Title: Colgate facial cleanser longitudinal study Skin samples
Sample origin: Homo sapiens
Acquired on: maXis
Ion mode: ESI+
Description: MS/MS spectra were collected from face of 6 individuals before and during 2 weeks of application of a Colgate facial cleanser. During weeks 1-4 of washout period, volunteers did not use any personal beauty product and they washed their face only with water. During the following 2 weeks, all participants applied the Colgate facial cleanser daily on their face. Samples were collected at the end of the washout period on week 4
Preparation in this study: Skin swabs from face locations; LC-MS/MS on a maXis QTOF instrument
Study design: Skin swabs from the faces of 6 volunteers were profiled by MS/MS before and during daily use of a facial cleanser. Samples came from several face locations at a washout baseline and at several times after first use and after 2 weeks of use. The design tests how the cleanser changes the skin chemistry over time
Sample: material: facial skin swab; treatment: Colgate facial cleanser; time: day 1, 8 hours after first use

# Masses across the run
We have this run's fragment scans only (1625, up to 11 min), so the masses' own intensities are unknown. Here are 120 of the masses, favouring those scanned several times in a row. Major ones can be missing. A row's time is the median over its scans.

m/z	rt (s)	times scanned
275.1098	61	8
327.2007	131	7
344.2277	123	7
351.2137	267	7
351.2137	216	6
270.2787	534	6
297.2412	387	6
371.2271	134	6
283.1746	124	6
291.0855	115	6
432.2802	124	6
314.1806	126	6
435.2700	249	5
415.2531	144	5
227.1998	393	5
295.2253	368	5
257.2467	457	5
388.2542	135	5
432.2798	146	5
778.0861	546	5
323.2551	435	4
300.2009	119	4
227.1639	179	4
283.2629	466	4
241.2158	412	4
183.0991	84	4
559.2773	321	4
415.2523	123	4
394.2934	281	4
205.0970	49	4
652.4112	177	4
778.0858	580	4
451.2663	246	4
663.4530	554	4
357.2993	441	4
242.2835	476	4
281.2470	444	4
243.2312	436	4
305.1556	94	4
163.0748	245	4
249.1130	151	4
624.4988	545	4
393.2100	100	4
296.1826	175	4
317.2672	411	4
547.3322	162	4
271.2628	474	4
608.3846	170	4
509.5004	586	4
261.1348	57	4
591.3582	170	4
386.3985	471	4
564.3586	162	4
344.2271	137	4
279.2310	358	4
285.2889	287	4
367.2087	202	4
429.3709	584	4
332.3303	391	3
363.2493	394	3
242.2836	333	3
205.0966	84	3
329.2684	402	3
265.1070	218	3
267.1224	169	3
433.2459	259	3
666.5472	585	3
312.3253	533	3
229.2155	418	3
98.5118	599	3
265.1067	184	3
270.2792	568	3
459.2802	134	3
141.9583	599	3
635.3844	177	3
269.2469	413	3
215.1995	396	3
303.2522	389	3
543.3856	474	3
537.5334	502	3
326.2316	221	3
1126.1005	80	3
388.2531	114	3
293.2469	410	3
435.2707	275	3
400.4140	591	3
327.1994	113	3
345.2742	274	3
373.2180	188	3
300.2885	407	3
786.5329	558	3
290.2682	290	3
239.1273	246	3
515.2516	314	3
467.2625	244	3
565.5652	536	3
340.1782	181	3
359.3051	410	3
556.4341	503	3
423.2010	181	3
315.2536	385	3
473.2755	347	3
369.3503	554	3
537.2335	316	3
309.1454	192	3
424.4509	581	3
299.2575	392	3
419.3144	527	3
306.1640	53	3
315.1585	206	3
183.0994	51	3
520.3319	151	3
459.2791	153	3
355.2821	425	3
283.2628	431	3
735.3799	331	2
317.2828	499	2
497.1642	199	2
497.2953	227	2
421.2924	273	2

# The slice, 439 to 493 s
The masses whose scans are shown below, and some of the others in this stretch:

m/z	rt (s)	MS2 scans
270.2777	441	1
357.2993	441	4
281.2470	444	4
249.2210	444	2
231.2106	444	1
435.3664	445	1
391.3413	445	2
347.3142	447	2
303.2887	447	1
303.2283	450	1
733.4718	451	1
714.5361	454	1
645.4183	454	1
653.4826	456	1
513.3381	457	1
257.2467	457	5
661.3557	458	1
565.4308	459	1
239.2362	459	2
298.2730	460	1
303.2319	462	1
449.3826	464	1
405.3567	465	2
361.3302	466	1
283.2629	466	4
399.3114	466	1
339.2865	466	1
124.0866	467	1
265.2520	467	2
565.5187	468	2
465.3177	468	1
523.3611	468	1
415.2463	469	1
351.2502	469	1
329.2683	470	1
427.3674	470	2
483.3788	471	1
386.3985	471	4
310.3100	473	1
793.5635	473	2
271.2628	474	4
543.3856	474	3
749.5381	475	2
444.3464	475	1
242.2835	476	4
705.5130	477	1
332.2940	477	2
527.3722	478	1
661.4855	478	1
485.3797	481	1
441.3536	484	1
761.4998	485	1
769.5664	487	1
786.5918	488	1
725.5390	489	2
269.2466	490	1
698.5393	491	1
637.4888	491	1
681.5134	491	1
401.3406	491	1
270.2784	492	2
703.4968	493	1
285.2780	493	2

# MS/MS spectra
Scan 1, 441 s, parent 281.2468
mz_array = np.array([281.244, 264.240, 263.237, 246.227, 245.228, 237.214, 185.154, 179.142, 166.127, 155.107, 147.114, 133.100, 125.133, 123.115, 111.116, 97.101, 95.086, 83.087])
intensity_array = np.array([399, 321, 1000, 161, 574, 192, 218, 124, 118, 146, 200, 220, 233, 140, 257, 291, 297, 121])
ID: Composition C18H33O2+; not identified further. Class: Fatty Acyls.
Assigned peaks: m/z 281.244 precursor; m/z 263.237 C18H31O+ (H2O lost); m/z 245.228 C18H29+ (2 H2O lost); m/z 185.154 C11H21O2+ (C7H12 lost); m/z 179.142 C12H19O+ (C6H14O lost); m/z 155.107 C9H15O2+ (C9H18 lost); m/z 133.100 C10H13+; m/z 125.133 C9H17+ (C9H16O2 lost); m/z 111.116 C8H15+ (C10H18O2 lost); m/z 97.101 C7H13+ (C11H20O2 lost); m/z 95.086 C7H11+ (C11H22O2 lost)

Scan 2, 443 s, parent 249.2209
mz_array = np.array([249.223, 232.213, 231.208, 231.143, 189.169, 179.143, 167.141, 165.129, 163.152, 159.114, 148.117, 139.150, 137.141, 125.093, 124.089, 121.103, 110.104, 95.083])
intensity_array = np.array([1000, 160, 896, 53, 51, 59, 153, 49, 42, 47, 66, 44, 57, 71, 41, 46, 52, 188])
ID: C17H29O+; most likely C17H28O as [M+H]+. No structure assigned.

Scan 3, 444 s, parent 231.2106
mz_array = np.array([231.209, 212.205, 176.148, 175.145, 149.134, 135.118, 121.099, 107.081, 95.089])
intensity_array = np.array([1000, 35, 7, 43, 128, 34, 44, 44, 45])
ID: Comes out with scan 2, and the two masses fit one molecule, C17H28O, as [M+H]+ there and [M+H-H2O]+ here. The ion is then C17H27+.

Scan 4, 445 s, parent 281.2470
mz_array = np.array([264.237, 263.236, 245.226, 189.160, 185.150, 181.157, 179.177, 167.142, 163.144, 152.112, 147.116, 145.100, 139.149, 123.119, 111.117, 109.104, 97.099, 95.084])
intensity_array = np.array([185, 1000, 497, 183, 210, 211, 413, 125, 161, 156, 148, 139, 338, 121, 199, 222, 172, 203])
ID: Composition C18H33O2+; not identified further.
Assigned peaks: m/z 263.236 C18H31O+ (H2O lost); m/z 245.226 C18H29+ (2 H2O lost); m/z 181.157 C12H21O+ (C6H12O lost); m/z 167.142 C11H19O+ (C7H14O lost); m/z 147.116 C11H15+; m/z 145.100 C11H13+; m/z 139.149 C10H19+ (C8H14O2 lost); m/z 111.117 C8H15+ (C10H18O2 lost); m/z 95.084 C7H11+ (C11H22O2 lost)

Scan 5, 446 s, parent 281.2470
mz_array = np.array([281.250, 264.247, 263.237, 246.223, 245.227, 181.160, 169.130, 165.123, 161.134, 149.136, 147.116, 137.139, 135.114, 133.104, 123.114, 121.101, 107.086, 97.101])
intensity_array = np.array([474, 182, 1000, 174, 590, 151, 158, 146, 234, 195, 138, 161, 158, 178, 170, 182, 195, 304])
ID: Composition C18H33O2+; not identified further.
Assigned peaks: m/z 281.250 precursor; m/z 263.237 C18H31O+ (H2O lost); m/z 245.227 C18H29+ (2 H2O lost); m/z 181.160 C12H21O+ (C6H12O lost); m/z 147.116 C11H15+; m/z 121.101 C9H13+ (C9H20O2 lost); m/z 107.086 C8H11+ (C10H22O2 lost); m/z 97.101 C7H13+ (C11H20O2 lost)

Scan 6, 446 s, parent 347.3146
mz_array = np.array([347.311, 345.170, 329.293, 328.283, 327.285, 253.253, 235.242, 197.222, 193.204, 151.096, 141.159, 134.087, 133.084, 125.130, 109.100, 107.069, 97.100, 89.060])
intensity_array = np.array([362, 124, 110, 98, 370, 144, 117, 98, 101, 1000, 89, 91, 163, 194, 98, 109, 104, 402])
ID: C20H43O4+; most likely C20H42O4 as [M+H]+. No structure assigned.
Assigned peaks: m/z 253.253 C17H33O+; m/z 235.242 C17H31+; m/z 151.096 C6H15O4+ (C14H28 lost); m/z 109.100 C8H13+; m/z 97.100 C7H13+

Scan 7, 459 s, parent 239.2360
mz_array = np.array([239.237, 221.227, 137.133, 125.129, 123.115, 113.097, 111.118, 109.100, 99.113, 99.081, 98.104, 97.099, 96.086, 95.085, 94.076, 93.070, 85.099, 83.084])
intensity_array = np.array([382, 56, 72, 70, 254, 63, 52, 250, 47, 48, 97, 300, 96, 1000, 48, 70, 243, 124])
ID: Composition C16H31O+; not identified further.
Assigned peaks: m/z 239.237 precursor; m/z 221.227 C16H29+ (H2O lost); m/z 137.133 C10H17+ (C6H14O lost); m/z 123.115 C9H15+ (C7H16O lost); m/z 113.097 C7H13O+ (C9H18 lost); m/z 109.100 C8H13+ (C8H18O lost); m/z 99.081 C6H11O+ (C10H20 lost); m/z 95.085 C7H11+ (C9H20O lost); m/z 93.070 C7H9+

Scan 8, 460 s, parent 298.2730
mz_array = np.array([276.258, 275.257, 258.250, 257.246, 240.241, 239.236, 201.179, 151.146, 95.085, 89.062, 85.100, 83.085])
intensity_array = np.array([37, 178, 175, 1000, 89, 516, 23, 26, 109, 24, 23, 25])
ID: Composition C18H36NO2+; not identified further.
Assigned peaks: m/z 257.246 C16H33O2+ (C2H3N lost); m/z 239.236 C16H31O+ (C2H5NO lost); m/z 95.085 C7H11+

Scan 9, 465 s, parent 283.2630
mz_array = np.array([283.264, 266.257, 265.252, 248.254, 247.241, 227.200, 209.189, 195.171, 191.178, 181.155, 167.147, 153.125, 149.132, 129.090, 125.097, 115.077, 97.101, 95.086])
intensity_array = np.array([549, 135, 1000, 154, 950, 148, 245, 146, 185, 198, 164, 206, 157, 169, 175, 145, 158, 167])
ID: Composition C18H35O2+; not identified further.
Assigned peaks: m/z 283.264 precursor; m/z 265.252 C18H33O+ (H2O lost); m/z 247.241 C18H31+ (2 H2O lost); m/z 227.200 C14H27O2+ (C4H8 lost); m/z 209.189 C14H25O+ (C4H10O lost); m/z 149.132 C11H17+; m/z 129.090 C7H13O2+ (C11H22 lost); m/z 125.097 C8H13O+ (C10H22O lost); m/z 97.101 C7H13+ (C11H22O2 lost); m/z 95.086 C7H11+ (C11H24O2 lost)

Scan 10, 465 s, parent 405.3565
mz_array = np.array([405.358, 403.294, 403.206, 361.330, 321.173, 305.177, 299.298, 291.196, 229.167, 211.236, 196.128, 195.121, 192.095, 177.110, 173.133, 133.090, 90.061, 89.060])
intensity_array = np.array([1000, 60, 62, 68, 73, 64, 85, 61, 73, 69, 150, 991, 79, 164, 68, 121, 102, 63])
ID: C23H49O5+; most likely C23H48O5 as [M+H]+. No structure assigned.
Assigned peaks: m/z 405.358 precursor; m/z 361.330 C21H45O4+ (C2H4O lost); m/z 195.121 C8H19O5+; m/z 173.133 C13H17+

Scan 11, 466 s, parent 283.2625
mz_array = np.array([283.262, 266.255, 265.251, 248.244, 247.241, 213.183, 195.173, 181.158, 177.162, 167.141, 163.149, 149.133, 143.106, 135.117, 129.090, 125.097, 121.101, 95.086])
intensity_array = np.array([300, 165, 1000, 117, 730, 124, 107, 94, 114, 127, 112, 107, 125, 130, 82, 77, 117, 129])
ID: Composition C18H35O2+; not identified further.
Assigned peaks: m/z 283.262 precursor; m/z 265.251 C18H33O+ (H2O lost); m/z 247.241 C18H31+ (2 H2O lost); m/z 195.173 C13H23O+ (C5H12O lost); m/z 181.158 C12H21O+ (C6H14O lost); m/z 167.141 C11H19O+ (C7H16O lost); m/z 149.133 C11H17+; m/z 143.106 C8H15O2+ (C10H20 lost); m/z 135.117 C10H15+; m/z 129.090 C7H13O2+ (C11H22 lost); m/z 125.097 C8H13O+ (C10H22O lost); m/z 121.101 C9H13+; m/z 95.086 C7H11+ (C11H24O2 lost)

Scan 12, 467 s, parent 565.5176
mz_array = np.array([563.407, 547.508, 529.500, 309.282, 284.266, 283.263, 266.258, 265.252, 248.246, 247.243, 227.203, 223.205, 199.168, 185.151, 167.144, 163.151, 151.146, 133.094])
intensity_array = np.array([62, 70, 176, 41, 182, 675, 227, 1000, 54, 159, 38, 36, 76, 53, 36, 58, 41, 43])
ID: Composition C36H69O4+; not identified further.
Assigned peaks: m/z 547.508 C36H67O3+ (H2O lost); m/z 529.500 C36H65O2+ (2 H2O lost); m/z 283.263 C18H35O2+; m/z 265.252 C18H33O+; m/z 247.243 C18H31+; m/z 199.168 C12H23O2+

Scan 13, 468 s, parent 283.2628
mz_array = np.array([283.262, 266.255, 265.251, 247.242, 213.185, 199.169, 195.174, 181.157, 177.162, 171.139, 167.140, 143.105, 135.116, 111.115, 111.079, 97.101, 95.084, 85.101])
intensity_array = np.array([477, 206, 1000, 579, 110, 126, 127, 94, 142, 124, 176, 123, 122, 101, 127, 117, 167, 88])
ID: Composition C18H35O2+; not identified further.
Assigned peaks: m/z 283.262 precursor; m/z 265.251 C18H33O+ (H2O lost); m/z 247.242 C18H31+ (2 H2O lost); m/z 213.185 C13H25O2+ (C5H10 lost); m/z 199.169 C12H23O2+ (C6H12 lost); m/z 195.174 C13H23O+ (C5H12O lost); m/z 181.157 C12H21O+ (C6H14O lost); m/z 171.139 C10H19O2+ (C8H16 lost); m/z 143.105 C8H15O2+ (C10H20 lost); m/z 135.116 C10H15+; m/z 97.101 C7H13+ (C11H22O2 lost); m/z 85.101 C6H13+ (C12H22O2 lost)

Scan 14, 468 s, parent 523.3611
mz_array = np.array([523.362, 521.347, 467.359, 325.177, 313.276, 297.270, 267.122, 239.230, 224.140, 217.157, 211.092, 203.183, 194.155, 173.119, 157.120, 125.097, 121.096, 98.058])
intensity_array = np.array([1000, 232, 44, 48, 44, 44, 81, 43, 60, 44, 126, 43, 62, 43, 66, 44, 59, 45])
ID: Ion formula probably C28H52NaO7+. A better scan would help confirm this.

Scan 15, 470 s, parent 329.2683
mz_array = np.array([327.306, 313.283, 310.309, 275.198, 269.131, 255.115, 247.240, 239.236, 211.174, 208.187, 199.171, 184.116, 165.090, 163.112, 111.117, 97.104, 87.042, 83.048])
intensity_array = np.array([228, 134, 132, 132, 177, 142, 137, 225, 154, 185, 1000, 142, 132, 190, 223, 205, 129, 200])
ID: Low-mass fragments fit 111.117 C8H15+.

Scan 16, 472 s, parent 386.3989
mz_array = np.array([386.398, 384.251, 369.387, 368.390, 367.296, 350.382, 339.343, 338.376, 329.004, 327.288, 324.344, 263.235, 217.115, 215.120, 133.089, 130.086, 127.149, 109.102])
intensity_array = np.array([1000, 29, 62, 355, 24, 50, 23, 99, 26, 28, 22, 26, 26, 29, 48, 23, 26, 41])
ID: Ion formula probably C24H52NO2+.
Assigned peaks: m/z 386.398 precursor; m/z 368.390 C24H50NO+ (H2O lost); m/z 338.376 C23H48N+ (CH4O2 lost); m/z 127.149 C9H19+; m/z 109.102 C8H13+

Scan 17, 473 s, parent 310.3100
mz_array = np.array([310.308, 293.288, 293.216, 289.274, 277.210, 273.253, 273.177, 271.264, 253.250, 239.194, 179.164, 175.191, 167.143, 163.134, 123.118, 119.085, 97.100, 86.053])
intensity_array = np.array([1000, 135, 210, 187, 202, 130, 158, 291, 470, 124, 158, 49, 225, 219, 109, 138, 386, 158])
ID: Ion formula probably C20H40NO+.

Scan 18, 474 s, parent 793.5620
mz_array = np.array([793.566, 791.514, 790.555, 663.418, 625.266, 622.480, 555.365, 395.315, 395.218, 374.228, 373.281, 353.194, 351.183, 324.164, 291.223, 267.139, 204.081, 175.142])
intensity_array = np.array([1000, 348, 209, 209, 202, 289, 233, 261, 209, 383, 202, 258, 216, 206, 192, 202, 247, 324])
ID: Ion formula probably C40H82NaO13+. Another ion of the same compound would help confirm this.

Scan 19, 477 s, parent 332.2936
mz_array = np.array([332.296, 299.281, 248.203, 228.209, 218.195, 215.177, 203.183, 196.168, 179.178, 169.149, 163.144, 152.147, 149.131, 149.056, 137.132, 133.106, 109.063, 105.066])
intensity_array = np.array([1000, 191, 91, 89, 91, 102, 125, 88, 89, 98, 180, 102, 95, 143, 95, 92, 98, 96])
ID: Ion formula probably C22H38NO+.

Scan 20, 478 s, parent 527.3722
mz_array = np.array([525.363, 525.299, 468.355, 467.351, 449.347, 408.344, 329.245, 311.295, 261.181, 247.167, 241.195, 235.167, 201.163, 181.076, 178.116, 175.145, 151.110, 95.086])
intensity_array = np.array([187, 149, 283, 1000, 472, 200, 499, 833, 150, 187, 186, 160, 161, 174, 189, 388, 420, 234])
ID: Ion formula probably C33H51O5+.

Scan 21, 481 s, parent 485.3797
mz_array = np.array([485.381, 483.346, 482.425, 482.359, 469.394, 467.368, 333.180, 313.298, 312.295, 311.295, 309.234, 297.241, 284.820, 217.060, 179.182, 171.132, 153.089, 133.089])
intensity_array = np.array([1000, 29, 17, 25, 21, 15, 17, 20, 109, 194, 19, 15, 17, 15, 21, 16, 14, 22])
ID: Ion formula probably C26H54NaO6+. Another ion of the same compound would help confirm this.

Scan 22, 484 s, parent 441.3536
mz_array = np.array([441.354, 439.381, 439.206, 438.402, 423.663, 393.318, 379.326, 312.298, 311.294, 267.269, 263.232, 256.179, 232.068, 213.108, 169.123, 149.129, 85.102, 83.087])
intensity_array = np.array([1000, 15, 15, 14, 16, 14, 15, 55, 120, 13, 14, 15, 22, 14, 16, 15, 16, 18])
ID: Ion formula probably C24H50NaO5+. Another ion of the same compound would help confirm this.

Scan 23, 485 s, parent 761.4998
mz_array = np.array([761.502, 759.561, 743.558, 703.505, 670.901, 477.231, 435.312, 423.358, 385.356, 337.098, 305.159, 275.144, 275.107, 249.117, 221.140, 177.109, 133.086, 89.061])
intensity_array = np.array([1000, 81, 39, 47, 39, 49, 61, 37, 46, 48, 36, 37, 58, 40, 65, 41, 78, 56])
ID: Ion formula probably C38H74NaO13+. This spectrum alone may not be enough to confirm it.

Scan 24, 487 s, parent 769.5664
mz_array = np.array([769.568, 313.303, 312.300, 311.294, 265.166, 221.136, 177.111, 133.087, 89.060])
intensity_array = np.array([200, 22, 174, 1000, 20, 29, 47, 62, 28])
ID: Tentatively CCCCCCCCCCCCCCCCCC(=O)OCCOCCOCCOCCOCCOCCOCCOCCOCCOCCOCCO or a related isomer (C40H80O13, [M+H]+).
Assigned peaks: m/z 769.568 precursor; m/z 311.294 C20H39O2+; m/z 177.111 C8H17O4+; m/z 133.087 C6H13O3+

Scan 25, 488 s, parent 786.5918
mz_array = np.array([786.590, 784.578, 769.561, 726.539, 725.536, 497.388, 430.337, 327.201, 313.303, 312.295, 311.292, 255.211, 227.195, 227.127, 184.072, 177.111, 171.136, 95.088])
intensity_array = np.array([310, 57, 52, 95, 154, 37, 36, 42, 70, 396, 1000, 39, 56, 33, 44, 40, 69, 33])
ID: Elutes with scan 24, and the two masses fit one molecule, C40H80O13, as [M+H]+ there and [M+NH4]+ here. So this ion is probably C40H84NO13+.
Assigned peaks: m/z 786.590 precursor; m/z 769.561 C40H81O13+ (NH3 lost); m/z 726.539 C37H76NO12+ (C3H8O lost); m/z 725.536 C38H77O12+ (C2H7NO lost); m/z 327.201 C14H31O8+; m/z 311.292 C20H39O2+; m/z 177.111 C8H17O4+

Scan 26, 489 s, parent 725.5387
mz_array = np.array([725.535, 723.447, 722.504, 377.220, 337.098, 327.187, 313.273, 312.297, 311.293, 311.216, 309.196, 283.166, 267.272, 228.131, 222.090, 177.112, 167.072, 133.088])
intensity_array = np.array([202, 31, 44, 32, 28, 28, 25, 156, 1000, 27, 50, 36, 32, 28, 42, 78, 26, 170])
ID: C38H77O12+; most likely C38H76O12 as [M+H]+. No structure assigned. A better scan would help confirm this.
Chance of each structure for C38H76O12 [M+H]+: 0.13 CCCCCCCCCCCCCCCCCC(=O)OCCOCCOCCOCCOCCOCCOCCOCCOCCOCCO; 0.87 not listed
Assigned peaks: m/z 725.535 precursor; m/z 311.293 C20H39O2+; m/z 177.112 C8H17O4+

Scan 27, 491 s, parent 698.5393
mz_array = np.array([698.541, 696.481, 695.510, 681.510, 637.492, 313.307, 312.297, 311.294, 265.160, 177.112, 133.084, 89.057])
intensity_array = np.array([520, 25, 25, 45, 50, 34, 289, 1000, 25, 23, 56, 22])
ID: Tentatively CCCCCCCCCCCCCCCCCC(=O)OCCOCCOCCOCCOCCOCCOCCOCCOCCO or a related isomer (C36H72O11, [M+NH4]+).
Assigned peaks: m/z 698.541 precursor; m/z 681.510 C36H73O11+ (NH3 lost); m/z 637.492 C34H69O10+ (C2H7NO lost); m/z 311.294 C20H39O2+

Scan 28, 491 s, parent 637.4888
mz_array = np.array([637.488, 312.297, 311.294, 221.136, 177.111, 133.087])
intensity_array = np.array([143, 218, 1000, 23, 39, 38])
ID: Tentatively CCCCCCCCCCCCCCCCCC(=O)OCCOCCOCCOCCOCCOCCOCCOCCO or a related isomer (C34H68O10, [M+H]+). Class: Fatty Acyls.
Assigned peaks: m/z 637.488 precursor; m/z 311.294 C20H39O2+

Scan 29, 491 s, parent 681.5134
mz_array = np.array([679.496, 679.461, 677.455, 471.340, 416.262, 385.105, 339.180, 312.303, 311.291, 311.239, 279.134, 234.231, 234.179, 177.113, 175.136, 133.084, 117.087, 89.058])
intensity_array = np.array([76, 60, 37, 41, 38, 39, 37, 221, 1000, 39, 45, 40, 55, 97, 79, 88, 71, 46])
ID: Elutes with scan 27, and together they fit one molecule, C36H72O11, as [M+NH4]+ there and [M+H]+ here. So this ion is probably C36H73O11+.

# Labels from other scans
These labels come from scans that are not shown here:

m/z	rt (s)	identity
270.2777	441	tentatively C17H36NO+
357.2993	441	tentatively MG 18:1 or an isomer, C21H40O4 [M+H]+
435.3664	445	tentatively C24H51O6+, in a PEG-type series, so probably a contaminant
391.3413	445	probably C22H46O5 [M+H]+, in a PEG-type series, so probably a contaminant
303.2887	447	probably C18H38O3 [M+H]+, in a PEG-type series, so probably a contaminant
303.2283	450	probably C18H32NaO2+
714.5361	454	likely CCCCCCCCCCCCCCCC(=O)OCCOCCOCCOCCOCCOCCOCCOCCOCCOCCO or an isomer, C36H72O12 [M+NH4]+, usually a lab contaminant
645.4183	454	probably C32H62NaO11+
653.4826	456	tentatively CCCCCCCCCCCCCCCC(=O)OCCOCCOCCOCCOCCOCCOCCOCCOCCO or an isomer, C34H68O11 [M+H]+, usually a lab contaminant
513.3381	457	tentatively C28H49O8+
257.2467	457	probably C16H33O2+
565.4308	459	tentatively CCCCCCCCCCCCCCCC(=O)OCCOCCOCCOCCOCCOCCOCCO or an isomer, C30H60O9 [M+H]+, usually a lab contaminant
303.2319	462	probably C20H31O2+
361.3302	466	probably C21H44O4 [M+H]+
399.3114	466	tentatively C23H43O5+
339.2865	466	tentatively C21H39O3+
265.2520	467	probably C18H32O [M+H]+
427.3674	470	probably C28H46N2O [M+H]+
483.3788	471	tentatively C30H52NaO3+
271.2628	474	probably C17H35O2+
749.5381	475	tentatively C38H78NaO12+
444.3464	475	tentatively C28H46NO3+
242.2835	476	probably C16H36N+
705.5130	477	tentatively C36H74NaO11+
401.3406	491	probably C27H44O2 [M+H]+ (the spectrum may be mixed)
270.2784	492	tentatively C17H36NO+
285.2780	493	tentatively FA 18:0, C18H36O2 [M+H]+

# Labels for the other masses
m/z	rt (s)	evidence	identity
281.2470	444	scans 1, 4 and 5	C18H33O2+
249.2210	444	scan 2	probably C17H28O [M+H]+
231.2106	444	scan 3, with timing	probably [M+H-H2O]+ of the molecule that gives 249.2210 (C17H28O)
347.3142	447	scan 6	probably C20H42O4 [M+H]+, in a PEG-type series, so probably a contaminant
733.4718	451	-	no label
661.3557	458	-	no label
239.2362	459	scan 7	C16H31O+
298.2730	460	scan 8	C18H36NO2+
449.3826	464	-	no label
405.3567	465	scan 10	probably C23H48O5 [M+H]+
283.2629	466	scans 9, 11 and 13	C18H35O2+
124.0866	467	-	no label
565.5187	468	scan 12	C36H69O4+
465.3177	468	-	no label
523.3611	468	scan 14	tentatively C28H52NaO7+
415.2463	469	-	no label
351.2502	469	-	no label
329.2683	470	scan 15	no label
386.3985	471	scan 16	tentatively C24H52NO2+
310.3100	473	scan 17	tentatively C20H40NO+
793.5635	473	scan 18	tentatively C40H82NaO13+
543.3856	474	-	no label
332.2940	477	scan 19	tentatively C22H38NO+
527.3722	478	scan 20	tentatively C33H51O5+
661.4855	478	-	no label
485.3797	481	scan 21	tentatively C26H54NaO6+
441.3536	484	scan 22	tentatively C24H50NaO5+
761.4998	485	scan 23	tentatively C38H74NaO13+
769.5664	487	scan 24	tentatively CCCCCCCCCCCCCCCCCC(=O)OCCOCCOCCOCCOCCOCCOCCOCCOCCOCCOCCO or an isomer, C40H80O13 [M+H]+, usually a lab contaminant
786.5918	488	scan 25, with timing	probably [M+NH4]+ of the molecule that gives 769.5664 (C40H80O13), usually a lab contaminant
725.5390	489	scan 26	probably C38H76O12 [M+H]+
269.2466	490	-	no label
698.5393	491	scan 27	tentatively CCCCCCCCCCCCCCCCCC(=O)OCCOCCOCCOCCOCCOCCOCCOCCOCCO or an isomer, C36H72O11 [M+NH4]+, usually a lab contaminant
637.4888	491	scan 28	tentatively CCCCCCCCCCCCCCCCCC(=O)OCCOCCOCCOCCOCCOCCOCCOCCO or an isomer, C34H68O10 [M+H]+, usually a lab contaminant
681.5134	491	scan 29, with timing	probably [M+H]+ of the molecule that gives 698.5393 (C36H72O11), usually a lab contaminant
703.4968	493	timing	probably [M+Na]+ of the molecule that gives 698.5393 (C36H72O11), usually a lab contaminant

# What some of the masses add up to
- At 444 s, 2 masses probably come from one molecule, C17H28O: 249.2210 [M+H]+ and 231.2106 [M+H-H2O]+.
- At 487 s, 2 masses probably come from one molecule, tentatively CCCCCCCCCCCCCCCCCC(=O)OCCOCCOCCOCCOCCOCCOCCOCCOCCOCCOCCO or an isomer (C40H80O13), usually a lab contaminant: 769.5664 [M+H]+ and 786.5918 [M+NH4]+.
- At 491 s, 3 masses probably come from one molecule, tentatively CCCCCCCCCCCCCCCCCC(=O)OCCOCCOCCOCCOCCOCCOCCOCCOCCO or an isomer (C36H72O11), usually a lab contaminant: 698.5393 [M+NH4]+, 681.5134 [M+H]+ and 703.4968 [M+Na]+.